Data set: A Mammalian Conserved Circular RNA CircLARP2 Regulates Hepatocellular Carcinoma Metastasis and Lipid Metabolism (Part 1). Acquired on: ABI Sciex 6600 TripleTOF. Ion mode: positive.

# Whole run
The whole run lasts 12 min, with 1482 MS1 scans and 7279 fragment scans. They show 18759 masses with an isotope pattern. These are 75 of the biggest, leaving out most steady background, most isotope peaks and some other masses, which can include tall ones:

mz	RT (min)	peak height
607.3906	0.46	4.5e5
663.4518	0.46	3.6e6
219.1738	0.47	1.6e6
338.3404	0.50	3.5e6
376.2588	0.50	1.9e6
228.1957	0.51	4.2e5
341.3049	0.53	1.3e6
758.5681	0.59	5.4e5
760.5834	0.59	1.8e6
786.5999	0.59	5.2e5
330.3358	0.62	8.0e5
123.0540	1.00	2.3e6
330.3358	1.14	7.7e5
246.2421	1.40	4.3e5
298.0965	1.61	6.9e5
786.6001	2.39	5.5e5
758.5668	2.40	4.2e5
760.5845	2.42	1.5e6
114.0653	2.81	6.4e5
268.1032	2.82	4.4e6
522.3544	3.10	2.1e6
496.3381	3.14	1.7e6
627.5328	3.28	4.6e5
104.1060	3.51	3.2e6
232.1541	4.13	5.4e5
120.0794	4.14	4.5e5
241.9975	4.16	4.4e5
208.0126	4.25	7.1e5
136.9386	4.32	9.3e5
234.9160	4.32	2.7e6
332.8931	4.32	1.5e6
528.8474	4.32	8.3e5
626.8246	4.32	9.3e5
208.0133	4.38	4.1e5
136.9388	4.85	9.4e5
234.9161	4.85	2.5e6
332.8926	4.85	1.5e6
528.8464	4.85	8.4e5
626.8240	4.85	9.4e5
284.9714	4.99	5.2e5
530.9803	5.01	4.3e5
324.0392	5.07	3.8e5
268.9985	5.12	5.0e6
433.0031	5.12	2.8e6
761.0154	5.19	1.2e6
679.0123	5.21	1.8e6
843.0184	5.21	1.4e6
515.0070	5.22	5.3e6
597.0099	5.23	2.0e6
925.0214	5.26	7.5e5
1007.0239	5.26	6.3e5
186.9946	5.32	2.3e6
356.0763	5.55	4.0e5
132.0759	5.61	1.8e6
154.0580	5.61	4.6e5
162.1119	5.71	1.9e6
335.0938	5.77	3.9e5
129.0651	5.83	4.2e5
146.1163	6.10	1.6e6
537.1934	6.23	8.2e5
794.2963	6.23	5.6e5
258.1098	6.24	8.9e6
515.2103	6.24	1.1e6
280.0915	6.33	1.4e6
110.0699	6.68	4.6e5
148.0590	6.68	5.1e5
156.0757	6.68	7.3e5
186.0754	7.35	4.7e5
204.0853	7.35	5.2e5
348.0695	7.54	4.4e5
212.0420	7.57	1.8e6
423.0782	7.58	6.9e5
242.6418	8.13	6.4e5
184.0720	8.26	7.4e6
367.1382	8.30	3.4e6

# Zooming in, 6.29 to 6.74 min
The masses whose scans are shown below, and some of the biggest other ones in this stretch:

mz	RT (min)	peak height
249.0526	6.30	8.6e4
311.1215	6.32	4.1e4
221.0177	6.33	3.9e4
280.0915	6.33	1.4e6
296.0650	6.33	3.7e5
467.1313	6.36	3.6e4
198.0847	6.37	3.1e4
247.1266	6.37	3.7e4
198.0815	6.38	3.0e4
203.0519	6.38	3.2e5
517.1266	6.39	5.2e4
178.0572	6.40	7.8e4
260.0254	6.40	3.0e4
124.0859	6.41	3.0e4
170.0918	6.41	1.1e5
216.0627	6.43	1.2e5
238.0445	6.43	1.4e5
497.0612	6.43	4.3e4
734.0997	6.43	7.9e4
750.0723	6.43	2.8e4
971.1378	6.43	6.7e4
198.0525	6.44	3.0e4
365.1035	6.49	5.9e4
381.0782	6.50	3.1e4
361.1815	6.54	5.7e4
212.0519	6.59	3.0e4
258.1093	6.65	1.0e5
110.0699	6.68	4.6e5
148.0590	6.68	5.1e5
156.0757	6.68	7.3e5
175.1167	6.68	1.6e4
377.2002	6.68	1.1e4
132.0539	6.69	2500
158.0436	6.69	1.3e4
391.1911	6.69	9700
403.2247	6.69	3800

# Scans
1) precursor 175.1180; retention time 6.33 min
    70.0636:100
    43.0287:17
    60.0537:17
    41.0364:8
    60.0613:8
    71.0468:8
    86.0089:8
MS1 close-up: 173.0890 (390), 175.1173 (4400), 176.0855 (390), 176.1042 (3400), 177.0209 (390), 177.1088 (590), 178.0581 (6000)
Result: [M+H]+ of C6H14N4O2; a weak lead is Arginine, NC(N)=NCCCC(N)C(=O)O or something close to it. Estimated probability 0.53.
Annotated peaks: 70.0636: C4H8N+
Ranked candidates for C6H14N4O2 [M+H]+: Arginine, NC(N)=NCCCC(N)C(=O)O, p=0.43; other, p=0.57

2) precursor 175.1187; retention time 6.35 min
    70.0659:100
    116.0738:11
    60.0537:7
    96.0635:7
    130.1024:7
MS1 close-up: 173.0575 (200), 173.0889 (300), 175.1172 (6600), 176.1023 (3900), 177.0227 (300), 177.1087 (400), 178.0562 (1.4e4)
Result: Likely formula C6H14N4O2 ([M+H]+, ion C6H15N4O2+). Estimated probability 0.91.
Annotated peaks: 70.0659: C4H8N+
Ranked candidates for C6H14N4O2 [M+H]+: Arginine, NC(N)=NCCCC(N)C(=O)O, p=0.39; other, p=0.61

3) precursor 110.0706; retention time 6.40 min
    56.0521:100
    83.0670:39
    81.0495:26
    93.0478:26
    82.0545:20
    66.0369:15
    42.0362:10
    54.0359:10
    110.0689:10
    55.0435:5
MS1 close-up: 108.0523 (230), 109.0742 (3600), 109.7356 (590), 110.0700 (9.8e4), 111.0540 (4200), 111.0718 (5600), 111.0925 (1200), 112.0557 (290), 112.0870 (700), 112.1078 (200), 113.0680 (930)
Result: Likely formula C5H7N3 ([M+H]+, ion C5H8N3+). Some main peaks are unassigned, so the spectrum may be mixed.

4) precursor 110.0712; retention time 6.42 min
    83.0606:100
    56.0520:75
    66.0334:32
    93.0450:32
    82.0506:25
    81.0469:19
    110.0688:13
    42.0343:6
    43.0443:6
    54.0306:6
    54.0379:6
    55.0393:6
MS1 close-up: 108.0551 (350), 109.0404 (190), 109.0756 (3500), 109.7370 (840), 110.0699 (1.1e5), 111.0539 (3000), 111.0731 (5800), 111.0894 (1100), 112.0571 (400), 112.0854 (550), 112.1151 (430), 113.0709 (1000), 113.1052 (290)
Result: Likely formula C5H7N3 ([M+H]+, ion C5H8N3+). This scan alone may not settle the call. Estimated probability 0.89.
Annotated peaks: 93.0450: C5H5N2+ (loss of NH3); 83.0606: C4H7N2+ (loss of HCN); 66.0334: C4H4N+ (loss of CH4N2); 42.0343: C2H4N+ (loss of C3H4N2)
Ranked candidates for C5H7N3 [M+H]+: 2-(1H-imidazol-5-yl)ethenamine, NC=Cc1cnc[nH]1, p=0.06; 3,4-diaminopyridine, N=c1cc[nH]cc1N, p=0.05; 5-ethenyl-1H-imidazol-4-amine, C=Cc1[nH]cnc1N, p=0.03; other, p=0.86

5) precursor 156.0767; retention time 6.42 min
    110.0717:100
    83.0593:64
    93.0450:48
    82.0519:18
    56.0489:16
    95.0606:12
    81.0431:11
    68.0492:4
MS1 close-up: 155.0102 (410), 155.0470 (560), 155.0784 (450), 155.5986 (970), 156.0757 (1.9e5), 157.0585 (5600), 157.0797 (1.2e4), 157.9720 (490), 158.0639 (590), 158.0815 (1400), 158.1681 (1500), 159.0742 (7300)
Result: histidine, C6H9N3O2, [M+H]+, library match (level 2). SMILES C(c1cnc[nH]1)C(N)C(=O)O.
Annotated peaks: 110.0717: C5H8N3+ histidine immonium; 95.0606: C5H7N2+ (loss of CH3NO2); 93.0450: C5H5N2+ (loss of CH5NO2); 83.0593: C4H7N2+ (*Cc1cnc[nH]1); 68.0492: C4H6N+ (loss of C2H4N2O2); 56.0489: C3H6N+

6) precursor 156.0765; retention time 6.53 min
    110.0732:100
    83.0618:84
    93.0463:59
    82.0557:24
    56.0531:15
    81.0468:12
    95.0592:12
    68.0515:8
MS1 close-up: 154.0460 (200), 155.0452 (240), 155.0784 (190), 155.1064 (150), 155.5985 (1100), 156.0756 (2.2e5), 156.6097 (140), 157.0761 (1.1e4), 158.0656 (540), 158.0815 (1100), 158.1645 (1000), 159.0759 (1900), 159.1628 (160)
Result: Tentative composition C6H10N3O2+. This spectrum alone may not be enough to confirm it.

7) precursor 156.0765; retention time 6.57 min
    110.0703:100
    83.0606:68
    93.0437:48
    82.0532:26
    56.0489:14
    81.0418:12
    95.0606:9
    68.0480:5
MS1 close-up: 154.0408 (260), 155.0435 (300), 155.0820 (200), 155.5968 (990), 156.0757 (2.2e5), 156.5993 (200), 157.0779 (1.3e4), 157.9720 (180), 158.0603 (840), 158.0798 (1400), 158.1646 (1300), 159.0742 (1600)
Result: [M+H]+, C6H9N3O2, NC(Cc1cnc[nH]1)C(=O)O, histidine [level 2].
Annotated peaks: 110.0703: C5H8N3+ histidine immonium; 95.0606: C5H7N2+ (loss of CH3NO2); 93.0437: C5H5N2+ (loss of CH5NO2); 83.0606: C4H7N2+ (*Cc1cnc[nH]1); 68.0480: C4H6N+ (loss of C2H4N2O2); 56.0489: C3H6N+

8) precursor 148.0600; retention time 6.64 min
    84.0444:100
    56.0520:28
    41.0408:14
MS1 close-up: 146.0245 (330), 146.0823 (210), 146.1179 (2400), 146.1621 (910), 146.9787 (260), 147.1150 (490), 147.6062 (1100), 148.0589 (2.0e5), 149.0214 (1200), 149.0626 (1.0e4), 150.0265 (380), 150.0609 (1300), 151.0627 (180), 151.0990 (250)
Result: [M+H]+, C5H9NO4, NC(CCC(=O)O)C(=O)O, glutamic acid [level 2].
Annotated peaks: 84.0444: C4H6NO+ (loss of CH2O2 + H2O)

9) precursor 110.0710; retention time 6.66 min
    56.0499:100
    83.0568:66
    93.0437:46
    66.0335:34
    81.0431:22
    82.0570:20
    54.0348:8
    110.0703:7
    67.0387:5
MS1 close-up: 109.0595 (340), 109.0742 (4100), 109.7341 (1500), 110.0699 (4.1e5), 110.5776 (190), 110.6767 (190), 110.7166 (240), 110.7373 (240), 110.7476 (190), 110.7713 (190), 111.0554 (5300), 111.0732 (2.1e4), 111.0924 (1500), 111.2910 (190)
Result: Comes out with scan 7, which has this ion among its fragments, so it may be a piece broken off in the ion source. From this scan alone: Ion formula C5H8N3+; adduct and structure open. Possibly formed in the source. Estimated probability 1.00.
Annotated peaks: 110.0703: precursor; 93.0437: C5H5N2+ (loss of NH3); 66.0335: C4H4N+ (loss of CH4N2); 56.0499: C3H6N+ (loss of C2H2N2); 54.0348: C3H4N+ (loss of C2H4N2)

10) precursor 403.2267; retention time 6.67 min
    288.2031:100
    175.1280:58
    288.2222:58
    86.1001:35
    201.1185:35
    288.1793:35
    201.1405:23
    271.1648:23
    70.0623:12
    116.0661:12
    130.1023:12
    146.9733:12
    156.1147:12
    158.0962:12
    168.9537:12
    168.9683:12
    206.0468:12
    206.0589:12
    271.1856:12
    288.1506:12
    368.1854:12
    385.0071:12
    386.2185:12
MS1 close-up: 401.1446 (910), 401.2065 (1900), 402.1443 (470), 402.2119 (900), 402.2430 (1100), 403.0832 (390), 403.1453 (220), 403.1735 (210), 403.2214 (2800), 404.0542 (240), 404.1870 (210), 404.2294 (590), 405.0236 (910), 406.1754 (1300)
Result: Ion formula C16H31N6O6+; adduct and structure open. This scan alone may not settle the call.

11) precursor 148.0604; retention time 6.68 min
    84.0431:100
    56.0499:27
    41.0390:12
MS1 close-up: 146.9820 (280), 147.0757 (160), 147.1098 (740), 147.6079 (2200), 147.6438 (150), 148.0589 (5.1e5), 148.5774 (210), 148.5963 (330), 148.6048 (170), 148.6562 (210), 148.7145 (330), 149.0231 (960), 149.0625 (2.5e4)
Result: [M+H]+ of glutamic acid (C5H9NO4); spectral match. NC(CCC(=O)O)C(=O)O.
Annotated peaks: 84.0431: C4H6NO+ (loss of CH2O2 + H2O); 56.0499: C3H6N+ (loss of C2H4O4); 41.0390: C3H5+

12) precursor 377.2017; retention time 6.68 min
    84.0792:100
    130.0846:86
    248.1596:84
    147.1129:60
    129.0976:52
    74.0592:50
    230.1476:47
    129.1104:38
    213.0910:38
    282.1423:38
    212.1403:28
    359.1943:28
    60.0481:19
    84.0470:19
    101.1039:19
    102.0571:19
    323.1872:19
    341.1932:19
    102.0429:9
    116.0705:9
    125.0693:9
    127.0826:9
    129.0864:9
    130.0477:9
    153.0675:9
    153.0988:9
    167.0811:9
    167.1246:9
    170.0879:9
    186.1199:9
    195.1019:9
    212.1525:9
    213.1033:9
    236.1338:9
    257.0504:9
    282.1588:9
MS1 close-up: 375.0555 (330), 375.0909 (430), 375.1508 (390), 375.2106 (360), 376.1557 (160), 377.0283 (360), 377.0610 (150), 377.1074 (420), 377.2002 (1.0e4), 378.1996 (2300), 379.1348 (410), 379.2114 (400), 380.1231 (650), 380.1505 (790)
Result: Tentative composition C15H29N4O7+. This spectrum alone may not be enough to confirm it. Estimated probability 0.79.
Annotated peaks: 359.1943: C15H27N4O6+ (loss of H2O); 248.1596: C10H22N3O4+; 230.1476: C10H20N3O3+; 213.1033: C13H13N2O+; 212.1403: C10H18N3O2+; 195.1019: C11H15O3+; 167.0811: C8H11N2O2+; 147.1129: C6H15N2O2+; 116.0705: C5H10NO2+; 84.0792: C5H10N+; 74.0592: C3H8NO+

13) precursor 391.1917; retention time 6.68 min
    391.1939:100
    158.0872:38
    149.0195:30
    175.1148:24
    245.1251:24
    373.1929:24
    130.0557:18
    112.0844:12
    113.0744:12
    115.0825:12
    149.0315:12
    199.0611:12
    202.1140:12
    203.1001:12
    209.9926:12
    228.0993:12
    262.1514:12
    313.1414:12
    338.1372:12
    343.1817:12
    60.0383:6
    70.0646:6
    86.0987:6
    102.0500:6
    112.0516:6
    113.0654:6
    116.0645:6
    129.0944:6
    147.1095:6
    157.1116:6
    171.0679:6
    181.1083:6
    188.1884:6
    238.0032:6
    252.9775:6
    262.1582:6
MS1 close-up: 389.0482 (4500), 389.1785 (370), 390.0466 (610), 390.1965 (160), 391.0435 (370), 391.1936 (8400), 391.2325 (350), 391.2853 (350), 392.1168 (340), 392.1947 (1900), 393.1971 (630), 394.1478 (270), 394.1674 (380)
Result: Losses from the precursor: C5H7NO3 to 262.1514. By mass alone: 70.0646 C4H8N+. Possible markers: 70.0646 (proline immonium).

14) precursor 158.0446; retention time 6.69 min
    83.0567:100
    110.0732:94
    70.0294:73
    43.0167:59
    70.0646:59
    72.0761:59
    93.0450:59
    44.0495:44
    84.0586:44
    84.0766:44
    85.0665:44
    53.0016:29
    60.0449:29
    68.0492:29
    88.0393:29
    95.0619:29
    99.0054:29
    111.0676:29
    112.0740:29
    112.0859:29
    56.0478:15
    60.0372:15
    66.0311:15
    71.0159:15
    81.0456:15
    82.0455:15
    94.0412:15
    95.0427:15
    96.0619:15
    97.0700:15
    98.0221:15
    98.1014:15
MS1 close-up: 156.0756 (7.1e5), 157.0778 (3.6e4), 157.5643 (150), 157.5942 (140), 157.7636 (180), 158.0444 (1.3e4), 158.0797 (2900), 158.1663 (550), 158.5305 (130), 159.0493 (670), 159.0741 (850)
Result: Tentative composition C6H8NO4+. Some main peaks are unassigned, so the spectrum may be mixed.

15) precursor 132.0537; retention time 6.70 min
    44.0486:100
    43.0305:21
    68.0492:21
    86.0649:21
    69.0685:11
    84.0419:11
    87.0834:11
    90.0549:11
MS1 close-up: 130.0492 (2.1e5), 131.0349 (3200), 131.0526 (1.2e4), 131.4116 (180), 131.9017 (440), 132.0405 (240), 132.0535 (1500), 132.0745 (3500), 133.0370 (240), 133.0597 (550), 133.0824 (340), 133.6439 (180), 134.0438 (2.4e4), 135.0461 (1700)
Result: By mass alone: 90.0549 C3H8NO2+, 69.0685 C5H9+. The spectrum may be mixed.

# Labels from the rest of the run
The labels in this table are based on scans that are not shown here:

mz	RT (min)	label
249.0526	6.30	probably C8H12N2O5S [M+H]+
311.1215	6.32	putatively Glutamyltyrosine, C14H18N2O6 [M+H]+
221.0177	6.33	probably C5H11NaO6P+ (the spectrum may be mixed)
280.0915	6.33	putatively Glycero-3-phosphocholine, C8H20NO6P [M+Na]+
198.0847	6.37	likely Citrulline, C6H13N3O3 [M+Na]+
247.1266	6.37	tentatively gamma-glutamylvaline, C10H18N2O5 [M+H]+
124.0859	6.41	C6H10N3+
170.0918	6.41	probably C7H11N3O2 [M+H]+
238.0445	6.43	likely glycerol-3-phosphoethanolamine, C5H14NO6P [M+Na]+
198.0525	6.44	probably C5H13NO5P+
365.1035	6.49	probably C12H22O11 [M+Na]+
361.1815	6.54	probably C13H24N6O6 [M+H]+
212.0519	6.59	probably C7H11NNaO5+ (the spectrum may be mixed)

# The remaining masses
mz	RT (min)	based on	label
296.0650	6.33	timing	probably [M+K]+ of the molecule that gives 280.0915 (putatively Glycero-3-phosphocholine)
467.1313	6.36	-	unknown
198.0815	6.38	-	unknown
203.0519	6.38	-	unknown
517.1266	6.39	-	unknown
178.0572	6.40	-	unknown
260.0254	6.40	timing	probably [M+2Na-H]+ of the molecule that gives 238.0445 (likely glycerol-3-phosphoethanolamine)
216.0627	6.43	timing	probably [M+H]+ of the molecule that gives 238.0445 (likely glycerol-3-phosphoethanolamine)
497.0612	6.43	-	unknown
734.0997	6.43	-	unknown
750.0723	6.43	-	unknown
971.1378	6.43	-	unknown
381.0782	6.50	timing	probably [M+K]+ of the molecule that gives 365.1035 (C12H22O11)
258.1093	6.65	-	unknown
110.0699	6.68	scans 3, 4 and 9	probably C5H7N3 [M+H]+ (the spectrum may be mixed)
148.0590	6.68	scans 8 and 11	putatively glutamic acid, C5H9NO4 [M+H]+
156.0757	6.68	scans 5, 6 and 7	putatively histidine, C6H9N3O2 [M+H]+
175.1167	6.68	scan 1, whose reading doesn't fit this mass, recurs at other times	unknown (perhaps background, or a peak's tail)
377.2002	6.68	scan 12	tentatively C15H29N4O7+
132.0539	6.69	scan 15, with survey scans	probably an isotope peak of 130.0492
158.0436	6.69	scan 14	tentatively C6H8NO4+ (the spectrum may be mixed)
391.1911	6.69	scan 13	unknown
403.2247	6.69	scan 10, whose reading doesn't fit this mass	unknown

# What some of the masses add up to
- At 6.33 min, 2 masses probably come from one molecule, putatively Glycero-3-phosphocholine (C8H20NO6P): 280.0915 [M+Na]+ and 296.0650 [M+K]+.
- At 6.43 min, 3 masses probably come from one molecule, likely glycerol-3-phosphoethanolamine (C5H14NO6P): 238.0445 [M+Na]+, 216.0627 [M+H]+ and 260.0254 [M+2Na-H]+.
- At 6.49 min, 2 masses probably come from one molecule, C12H22O11: 365.1035 [M+Na]+ and 381.0782 [M+K]+.